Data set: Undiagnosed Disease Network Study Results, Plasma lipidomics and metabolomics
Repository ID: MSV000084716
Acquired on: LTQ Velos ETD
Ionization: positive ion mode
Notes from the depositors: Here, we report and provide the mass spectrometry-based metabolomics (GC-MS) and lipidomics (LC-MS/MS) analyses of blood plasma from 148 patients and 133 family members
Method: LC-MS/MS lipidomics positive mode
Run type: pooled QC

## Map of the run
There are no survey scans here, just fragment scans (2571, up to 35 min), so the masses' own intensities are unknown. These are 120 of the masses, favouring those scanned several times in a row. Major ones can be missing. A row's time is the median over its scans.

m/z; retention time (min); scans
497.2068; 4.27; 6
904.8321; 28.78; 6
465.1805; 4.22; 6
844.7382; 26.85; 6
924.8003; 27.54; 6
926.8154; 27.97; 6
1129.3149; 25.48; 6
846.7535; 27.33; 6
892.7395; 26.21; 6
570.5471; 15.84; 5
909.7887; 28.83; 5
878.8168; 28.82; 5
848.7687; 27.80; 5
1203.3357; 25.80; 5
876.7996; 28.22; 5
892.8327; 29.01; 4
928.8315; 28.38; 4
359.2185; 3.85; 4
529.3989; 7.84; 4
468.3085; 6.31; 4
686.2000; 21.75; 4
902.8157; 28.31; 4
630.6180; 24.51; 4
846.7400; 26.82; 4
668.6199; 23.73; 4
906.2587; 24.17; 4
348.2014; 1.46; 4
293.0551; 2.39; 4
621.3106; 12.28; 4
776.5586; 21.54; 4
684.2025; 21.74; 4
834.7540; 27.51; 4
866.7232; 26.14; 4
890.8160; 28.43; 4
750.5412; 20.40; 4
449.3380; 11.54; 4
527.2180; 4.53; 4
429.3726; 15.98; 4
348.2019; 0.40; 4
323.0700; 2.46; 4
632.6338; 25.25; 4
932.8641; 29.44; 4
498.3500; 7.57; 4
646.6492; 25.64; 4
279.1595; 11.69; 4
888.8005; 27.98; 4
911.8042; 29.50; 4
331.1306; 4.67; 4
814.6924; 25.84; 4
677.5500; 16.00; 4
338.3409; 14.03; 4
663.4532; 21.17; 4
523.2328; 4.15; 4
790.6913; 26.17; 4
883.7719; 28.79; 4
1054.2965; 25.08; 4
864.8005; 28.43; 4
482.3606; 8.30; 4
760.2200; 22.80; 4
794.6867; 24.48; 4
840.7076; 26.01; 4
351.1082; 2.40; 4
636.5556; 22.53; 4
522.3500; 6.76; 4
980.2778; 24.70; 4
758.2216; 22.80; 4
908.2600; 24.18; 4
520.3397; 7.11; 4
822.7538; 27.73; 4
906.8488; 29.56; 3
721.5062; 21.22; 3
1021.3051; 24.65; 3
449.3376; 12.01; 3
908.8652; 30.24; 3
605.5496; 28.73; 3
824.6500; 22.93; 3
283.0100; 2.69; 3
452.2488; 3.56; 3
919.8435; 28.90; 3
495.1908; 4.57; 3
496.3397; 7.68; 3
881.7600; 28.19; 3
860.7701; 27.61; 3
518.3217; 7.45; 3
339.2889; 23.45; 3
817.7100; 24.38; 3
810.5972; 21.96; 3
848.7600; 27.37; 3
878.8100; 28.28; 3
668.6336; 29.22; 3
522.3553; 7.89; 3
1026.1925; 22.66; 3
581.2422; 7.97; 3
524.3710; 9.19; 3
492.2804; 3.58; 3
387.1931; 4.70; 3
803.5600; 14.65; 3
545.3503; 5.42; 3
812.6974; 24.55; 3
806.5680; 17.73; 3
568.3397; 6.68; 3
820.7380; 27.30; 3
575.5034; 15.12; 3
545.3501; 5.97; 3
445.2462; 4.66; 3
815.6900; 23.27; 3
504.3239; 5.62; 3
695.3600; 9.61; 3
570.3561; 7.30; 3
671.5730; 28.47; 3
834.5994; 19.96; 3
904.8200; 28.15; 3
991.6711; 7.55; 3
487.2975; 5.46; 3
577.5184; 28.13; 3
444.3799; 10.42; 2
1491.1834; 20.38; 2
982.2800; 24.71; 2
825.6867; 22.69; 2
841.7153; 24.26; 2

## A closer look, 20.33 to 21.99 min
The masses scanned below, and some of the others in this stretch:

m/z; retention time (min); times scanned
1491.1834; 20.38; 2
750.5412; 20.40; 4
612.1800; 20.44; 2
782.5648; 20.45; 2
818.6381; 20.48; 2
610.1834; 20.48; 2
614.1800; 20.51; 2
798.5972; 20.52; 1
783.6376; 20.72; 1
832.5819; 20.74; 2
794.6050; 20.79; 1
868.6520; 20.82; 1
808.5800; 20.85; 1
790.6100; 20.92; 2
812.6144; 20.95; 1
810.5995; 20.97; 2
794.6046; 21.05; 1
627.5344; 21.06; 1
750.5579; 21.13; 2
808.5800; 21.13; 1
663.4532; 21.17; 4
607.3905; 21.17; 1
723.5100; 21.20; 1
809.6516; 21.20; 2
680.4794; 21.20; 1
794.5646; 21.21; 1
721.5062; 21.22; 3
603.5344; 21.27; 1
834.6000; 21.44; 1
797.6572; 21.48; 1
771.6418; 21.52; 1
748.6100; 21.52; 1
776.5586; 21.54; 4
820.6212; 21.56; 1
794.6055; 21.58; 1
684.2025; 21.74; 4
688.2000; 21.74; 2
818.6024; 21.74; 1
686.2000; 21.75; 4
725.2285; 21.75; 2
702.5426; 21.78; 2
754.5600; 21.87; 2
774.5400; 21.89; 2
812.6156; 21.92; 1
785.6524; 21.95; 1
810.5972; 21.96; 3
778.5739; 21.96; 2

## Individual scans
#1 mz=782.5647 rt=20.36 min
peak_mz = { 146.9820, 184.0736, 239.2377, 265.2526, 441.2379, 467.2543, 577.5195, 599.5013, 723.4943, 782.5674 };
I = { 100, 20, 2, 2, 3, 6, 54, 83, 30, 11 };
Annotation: Lipid PC 34:1 (C42H82NO8P, [M+Na]+); chains and positions are not fixed. Confidence 0.97.
Fragment ions: 782.5674 = C42H82NNaO8P+ (precursor); 723.4943 = C39H73NaO8P+; 467.2543 = C23H41NaO6P+; 146.9820 = C2H5NaO4P+

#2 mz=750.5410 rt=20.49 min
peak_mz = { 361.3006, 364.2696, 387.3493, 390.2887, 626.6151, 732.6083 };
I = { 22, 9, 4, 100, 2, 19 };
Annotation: Tentative composition C43H77NO7P+. A better scan would help confirm this. Confidence 0.65.

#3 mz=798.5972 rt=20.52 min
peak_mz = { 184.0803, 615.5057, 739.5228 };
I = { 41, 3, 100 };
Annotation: Tentative composition C45H85NO8P+. A better scan would help confirm this.

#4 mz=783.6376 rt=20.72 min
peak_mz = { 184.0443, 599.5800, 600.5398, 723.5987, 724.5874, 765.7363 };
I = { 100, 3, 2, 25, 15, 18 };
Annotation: Probably SM 40:3;O2, C45H87N2O6P, as [M+H]+. A better scan would help confirm this. Confidence 0.80.
Fragment ions: 724.5874 = C42H81N2O5P+•

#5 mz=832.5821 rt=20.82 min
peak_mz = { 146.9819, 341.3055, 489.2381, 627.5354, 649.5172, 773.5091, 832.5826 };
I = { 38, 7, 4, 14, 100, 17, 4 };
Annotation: A weak lead: PC 38:4, C46H84NO8P, [M+Na]+. Confidence 0.50.
Fragment ions: 832.5826 = C46H84NNaO8P+ (precursor); 773.5091 = C43H75NaO8P+; 489.2381 = C25H39NaO6P+; 341.3055 = C21H41O3+; 146.9819 = C2H5NaO4P+

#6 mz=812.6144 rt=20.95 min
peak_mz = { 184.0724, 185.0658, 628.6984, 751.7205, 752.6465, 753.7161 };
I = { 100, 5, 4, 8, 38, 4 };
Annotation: phosphatidylcholine; PC 38:3; C46H86NO8P; [M+H]+. Sum composition; the individual chains are not resolved.

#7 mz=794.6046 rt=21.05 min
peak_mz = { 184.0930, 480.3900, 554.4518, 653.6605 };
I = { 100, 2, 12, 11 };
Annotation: Tentative composition C46H85NO7P+. A better scan would help confirm this.

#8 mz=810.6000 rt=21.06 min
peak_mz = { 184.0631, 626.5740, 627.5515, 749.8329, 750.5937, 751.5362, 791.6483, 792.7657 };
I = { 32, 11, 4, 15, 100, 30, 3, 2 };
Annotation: Ion C46H85NO8P+, likely [M+H]+ of C46H84NO8P; structure open. A better scan would help confirm this. Confidence 0.74.
Fragment ions: 750.5937 = C45H83O6P+•; 627.5515 = C45H71O+; 626.5740 = C38H76NO5+

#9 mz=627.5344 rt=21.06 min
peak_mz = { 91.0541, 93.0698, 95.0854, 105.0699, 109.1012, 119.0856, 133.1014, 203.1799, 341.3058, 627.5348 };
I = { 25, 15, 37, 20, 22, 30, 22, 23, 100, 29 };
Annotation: Ion C41H71O4+, likely [M+H-H2O]+ of C41H72O5; structure open. Confidence 0.95.
Fragment ions: 627.5348 = C41H71O4+ (precursor); 341.3058 = C21H41O3+; 203.1799 = C15H23+; 133.1014 = C10H13+; 119.0856 = C9H11+; 109.1012 = C8H13+; 105.0699 = C8H9+; 95.0854 = C7H11+; 93.0698 = C7H9+; 91.0541 = C7H7+

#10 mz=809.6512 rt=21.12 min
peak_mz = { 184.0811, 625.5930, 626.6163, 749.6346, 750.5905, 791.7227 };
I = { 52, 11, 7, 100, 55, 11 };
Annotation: Probably SM 42:4;O2, C47H89N2O6P, as [M+H]+. A better scan would help confirm this. Confidence 0.74.
Fragment ions: 750.5905 = C45H83O6P+•; 749.6346 = C45H86N2O4P+; 625.5930 = C43H77O2+

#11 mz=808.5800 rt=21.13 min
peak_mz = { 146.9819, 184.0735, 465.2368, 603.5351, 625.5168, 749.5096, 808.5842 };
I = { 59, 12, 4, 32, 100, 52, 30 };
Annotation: Tentative composition C44H84NNaO8P+. Confidence 0.64. Class: Glycerophospholipids.
Fragment ions: 808.5842 = C44H84NNaO8P+ (precursor); 749.5096 = C41H75NaO8P+; 146.9819 = C2H5NaO4P+

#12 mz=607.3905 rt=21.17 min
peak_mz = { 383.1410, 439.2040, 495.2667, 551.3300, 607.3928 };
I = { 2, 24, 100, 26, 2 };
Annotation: Ion C38H56O4P+, likely [M+H]+ of C38H55O4P; structure open. Confidence 0.88. Class: Organic phosphoric acids and derivatives.
Structure candidates for C38H55O4P [M+H]+, most likely first: CC(C)(C)c1ccc(OP(=O)(Oc2ccc(C(C)(C)C)cc2C(C)(C)C)Oc2ccc(C(C)(C)C)cc2C(C)(C)C)cc1 (in silico) 0.16; (2-tert-butylphenyl) bis(2,4-ditert-butylphenyl) phosphate, CC(C)(C)c1ccc(OP(=O)(Oc2ccccc2C(C)(C)C)Oc2ccc(C(C)(C)C)cc2C(C)(C)C)c(C(C)(C)C)c1 0.04; other 0.80
Fragment ions: 607.3928 = C38H56O4P+ (precursor); 551.3300 = C34H48O4P+; 495.2667 = C30H40O4P+; 439.2040 = C26H32O4P+

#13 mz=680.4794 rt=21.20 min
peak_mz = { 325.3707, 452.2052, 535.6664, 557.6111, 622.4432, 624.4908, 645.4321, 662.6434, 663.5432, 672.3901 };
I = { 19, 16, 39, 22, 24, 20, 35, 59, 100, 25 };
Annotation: Tentative composition C42H67NO4P+. Another ion of the same compound would help confirm this.

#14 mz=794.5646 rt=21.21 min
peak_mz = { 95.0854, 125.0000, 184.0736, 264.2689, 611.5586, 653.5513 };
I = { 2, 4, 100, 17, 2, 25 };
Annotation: Composition C45H81NO8P+; not identified further. Confidence 0.99.
Fragment ions: 653.5513 = C43H73O4+; 264.2689 = C18H34N+; 184.0736 = C5H15NO4P+

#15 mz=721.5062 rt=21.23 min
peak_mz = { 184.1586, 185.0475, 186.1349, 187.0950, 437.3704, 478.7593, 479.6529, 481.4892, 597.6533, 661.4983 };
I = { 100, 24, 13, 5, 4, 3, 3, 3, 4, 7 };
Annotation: Tentative composition C38H73O12+. A better scan would help confirm this. Some main peaks are unassigned, so the spectrum may be mixed.

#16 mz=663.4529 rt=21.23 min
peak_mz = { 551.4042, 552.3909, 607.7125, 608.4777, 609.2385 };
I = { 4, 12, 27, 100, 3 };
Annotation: Composition C42H64O4P+; not identified further. A better scan would help confirm this.

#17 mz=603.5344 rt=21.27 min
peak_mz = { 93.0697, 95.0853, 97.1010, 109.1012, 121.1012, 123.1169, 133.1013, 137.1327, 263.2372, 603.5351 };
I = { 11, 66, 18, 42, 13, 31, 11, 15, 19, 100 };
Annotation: Ion C39H71O4+, likely [M+H-H2O]+ of C39H72O5; structure open. Confidence 0.92. Class: Glycerolipids.
Fragment ions: 603.5351 = C39H71O4+ (precursor); 263.2372 = C18H31O+; 137.1327 = C10H17+; 133.1013 = C10H13+; 123.1169 = C9H15+; 121.1012 = C9H13+; 109.1012 = C8H13+; 97.1010 = C7H13+; 95.0853 = C7H11+; 93.0697 = C7H9+

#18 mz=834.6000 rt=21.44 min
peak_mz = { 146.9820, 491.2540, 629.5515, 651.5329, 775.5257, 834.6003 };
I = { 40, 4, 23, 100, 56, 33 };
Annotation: Tentative composition C46H86NNaO8P+. Confidence 0.59. Class: Glycerophospholipids.
Fragment ions: 834.6003 = C46H86NNaO8P+ (precursor); 775.5257 = C43H77NaO8P+; 629.5515 = C41H73O4+; 146.9820 = C2H5NaO4P+

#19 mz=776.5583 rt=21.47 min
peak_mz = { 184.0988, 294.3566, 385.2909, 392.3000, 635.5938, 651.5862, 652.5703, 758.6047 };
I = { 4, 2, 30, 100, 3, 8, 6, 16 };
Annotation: Tentative composition C45H79NO7P+. A better scan would help confirm this.

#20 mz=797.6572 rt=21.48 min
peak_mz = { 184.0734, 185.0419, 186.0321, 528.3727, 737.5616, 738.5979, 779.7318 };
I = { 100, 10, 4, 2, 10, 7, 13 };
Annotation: Tentative composition C46H90N2O6P+. A better scan would help confirm this. Confidence 0.65.
Fragment ions: 184.0734 = C5H15NO4P+

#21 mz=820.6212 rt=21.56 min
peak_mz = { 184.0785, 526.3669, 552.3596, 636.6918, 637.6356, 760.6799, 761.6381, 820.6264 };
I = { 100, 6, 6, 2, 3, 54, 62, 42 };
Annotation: Tentative composition C48H87NO7P+. Some main peaks are unassigned, so the spectrum may be mixed.

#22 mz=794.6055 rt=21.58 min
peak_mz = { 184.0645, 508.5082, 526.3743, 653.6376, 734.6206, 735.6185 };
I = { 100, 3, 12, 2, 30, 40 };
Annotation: Tentative composition C46H85NO7P+. Confidence 0.82. Class: Glycerophospholipids.

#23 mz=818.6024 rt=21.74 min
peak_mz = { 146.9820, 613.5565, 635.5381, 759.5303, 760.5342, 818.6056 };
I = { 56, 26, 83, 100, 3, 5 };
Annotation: Ion C46H86NNaO7P+, likely [M+Na]+ of C46H86NO7P; structure open. Confidence 0.99.
Fragment ions: 818.6056 = C46H86NNaO7P+ (precursor); 759.5303 = C43H77NaO7P+; 613.5565 = C41H73O3+; 146.9820 = C2H5NaO4P+

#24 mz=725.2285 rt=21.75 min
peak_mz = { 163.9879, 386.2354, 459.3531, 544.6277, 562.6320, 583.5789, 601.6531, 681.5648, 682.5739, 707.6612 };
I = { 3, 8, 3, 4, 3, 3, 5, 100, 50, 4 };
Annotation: Tentative composition C33H41O18+. A better scan would help confirm this. Some main peaks are unassigned, so the spectrum may be mixed.

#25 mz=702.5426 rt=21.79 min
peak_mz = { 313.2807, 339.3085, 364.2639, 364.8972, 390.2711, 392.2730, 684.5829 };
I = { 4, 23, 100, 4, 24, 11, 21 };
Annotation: Tentative composition C39H77NO7P+. Confidence 0.82. Class: Glycerophospholipids.
Fragment ions: 364.2639 = C25H34NO+

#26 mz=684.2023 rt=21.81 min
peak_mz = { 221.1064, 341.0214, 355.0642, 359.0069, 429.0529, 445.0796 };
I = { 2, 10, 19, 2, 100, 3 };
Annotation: Likely siloxane background ion. A better scan would help confirm this. Confidence 0.93.

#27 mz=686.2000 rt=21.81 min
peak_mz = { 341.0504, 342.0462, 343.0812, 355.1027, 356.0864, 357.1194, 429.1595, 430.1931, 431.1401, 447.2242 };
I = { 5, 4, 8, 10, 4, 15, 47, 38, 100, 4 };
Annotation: Likely siloxane background ion. A better scan would help confirm this. Confidence 0.93.

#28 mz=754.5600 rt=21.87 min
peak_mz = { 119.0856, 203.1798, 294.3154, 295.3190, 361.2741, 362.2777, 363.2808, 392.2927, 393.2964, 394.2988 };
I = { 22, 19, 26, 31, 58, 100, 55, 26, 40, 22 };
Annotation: By mass alone: 119.0856 C9H11+.

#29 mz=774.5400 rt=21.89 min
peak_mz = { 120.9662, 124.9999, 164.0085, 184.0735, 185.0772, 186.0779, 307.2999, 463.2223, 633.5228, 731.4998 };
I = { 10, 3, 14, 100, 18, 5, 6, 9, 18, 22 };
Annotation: Tentative composition C43H78NNaO7P+. Confidence 0.76. Class: Glycerophospholipids. A better scan would help confirm this.
Fragment ions: 731.4998 = C41H73NaO7P+; 463.2223 = C23H37NaO6P+; 307.2999 = C21H39O+; 164.0085 = C2H8NNaO4P+

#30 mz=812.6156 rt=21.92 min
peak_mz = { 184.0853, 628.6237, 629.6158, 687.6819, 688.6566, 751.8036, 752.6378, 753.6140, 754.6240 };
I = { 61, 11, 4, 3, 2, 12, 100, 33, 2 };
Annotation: Tentative composition C46H87NO8P+.

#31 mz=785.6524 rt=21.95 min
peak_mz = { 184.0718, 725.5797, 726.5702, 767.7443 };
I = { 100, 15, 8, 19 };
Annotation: Tentative composition C45H90N2O6P+.

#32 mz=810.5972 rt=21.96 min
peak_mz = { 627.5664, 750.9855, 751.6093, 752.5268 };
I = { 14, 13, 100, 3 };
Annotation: Tentative composition C46H85NO8P+. A better scan would help confirm this.

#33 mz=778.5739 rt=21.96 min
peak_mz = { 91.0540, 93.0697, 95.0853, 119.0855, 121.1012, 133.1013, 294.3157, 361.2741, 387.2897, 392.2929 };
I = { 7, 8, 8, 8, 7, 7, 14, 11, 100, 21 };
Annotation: Composition C45H81NO7P+; not identified further. Confidence 1.00. Class: Glycerophospholipids.
Fragment ions: 392.2929 = C20H43NO4P+; 387.2897 = C25H39O3+; 361.2741 = C23H37O3+; 294.3157 = C20H40N+; 133.1013 = C10H13+; 121.1012 = C9H13+; 119.0855 = C9H11+; 95.0853 = C7H11+; 93.0697 = C7H9+; 91.0540 = C7H7+

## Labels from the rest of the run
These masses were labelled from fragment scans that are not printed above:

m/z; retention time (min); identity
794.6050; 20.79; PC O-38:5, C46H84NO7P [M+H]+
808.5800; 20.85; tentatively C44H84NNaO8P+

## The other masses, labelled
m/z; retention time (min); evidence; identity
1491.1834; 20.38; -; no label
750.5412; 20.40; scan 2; tentatively C43H77NO7P+
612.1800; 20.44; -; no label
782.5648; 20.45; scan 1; PC 34:1, C42H82NO8P [M+Na]+
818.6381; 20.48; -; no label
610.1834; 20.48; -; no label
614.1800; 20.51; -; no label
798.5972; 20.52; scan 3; tentatively C45H85NO8P+
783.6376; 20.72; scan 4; likely SM 40:3;O2, C45H87N2O6P [M+H]+
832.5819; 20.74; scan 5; tentatively PC 38:4, C46H84NO8P [M+Na]+
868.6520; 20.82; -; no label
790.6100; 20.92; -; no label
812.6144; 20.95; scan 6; PC 38:3, C46H86NO8P [M+H]+
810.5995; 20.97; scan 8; probably C46H84NO8P [M+H]+
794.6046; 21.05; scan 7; tentatively C46H85NO7P+
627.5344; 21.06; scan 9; probably C41H72O5 [M+H-H2O]+
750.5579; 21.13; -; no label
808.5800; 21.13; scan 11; tentatively C44H84NNaO8P+
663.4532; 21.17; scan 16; probably C42H64O4P+
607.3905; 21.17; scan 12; probably C38H55O4P [M+H]+
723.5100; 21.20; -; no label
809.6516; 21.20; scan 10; likely SM 42:4;O2, C47H89N2O6P [M+H]+
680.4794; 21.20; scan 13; tentatively C42H67NO4P+
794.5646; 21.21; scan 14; C45H81NO8P+
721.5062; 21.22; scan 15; tentatively C38H73O12+ (the spectrum may be mixed)
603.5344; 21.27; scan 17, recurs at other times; probably C39H72O5 [M+H-H2O]+ (perhaps background, or a peak's tail)
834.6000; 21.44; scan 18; tentatively C46H86NNaO8P+
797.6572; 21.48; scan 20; tentatively C46H90N2O6P+
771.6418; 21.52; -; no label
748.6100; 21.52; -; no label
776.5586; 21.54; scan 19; tentatively C45H79NO7P+
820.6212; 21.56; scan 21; tentatively C48H87NO7P+ (the spectrum may be mixed)
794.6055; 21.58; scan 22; tentatively C46H85NO7P+
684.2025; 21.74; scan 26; probably a siloxane background ion
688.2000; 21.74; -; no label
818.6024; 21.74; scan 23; probably C46H86NO7P [M+Na]+
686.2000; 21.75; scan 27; probably a siloxane background ion
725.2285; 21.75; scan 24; tentatively C33H41O18+ (the spectrum may be mixed)
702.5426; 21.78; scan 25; tentatively C39H77NO7P+
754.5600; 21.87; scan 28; no label
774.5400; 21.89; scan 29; tentatively C43H78NNaO7P+
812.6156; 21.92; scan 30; tentatively C46H87NO8P+
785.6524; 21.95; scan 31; tentatively C45H90N2O6P+
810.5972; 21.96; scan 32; tentatively C46H85NO8P+
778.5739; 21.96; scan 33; C45H81NO7P+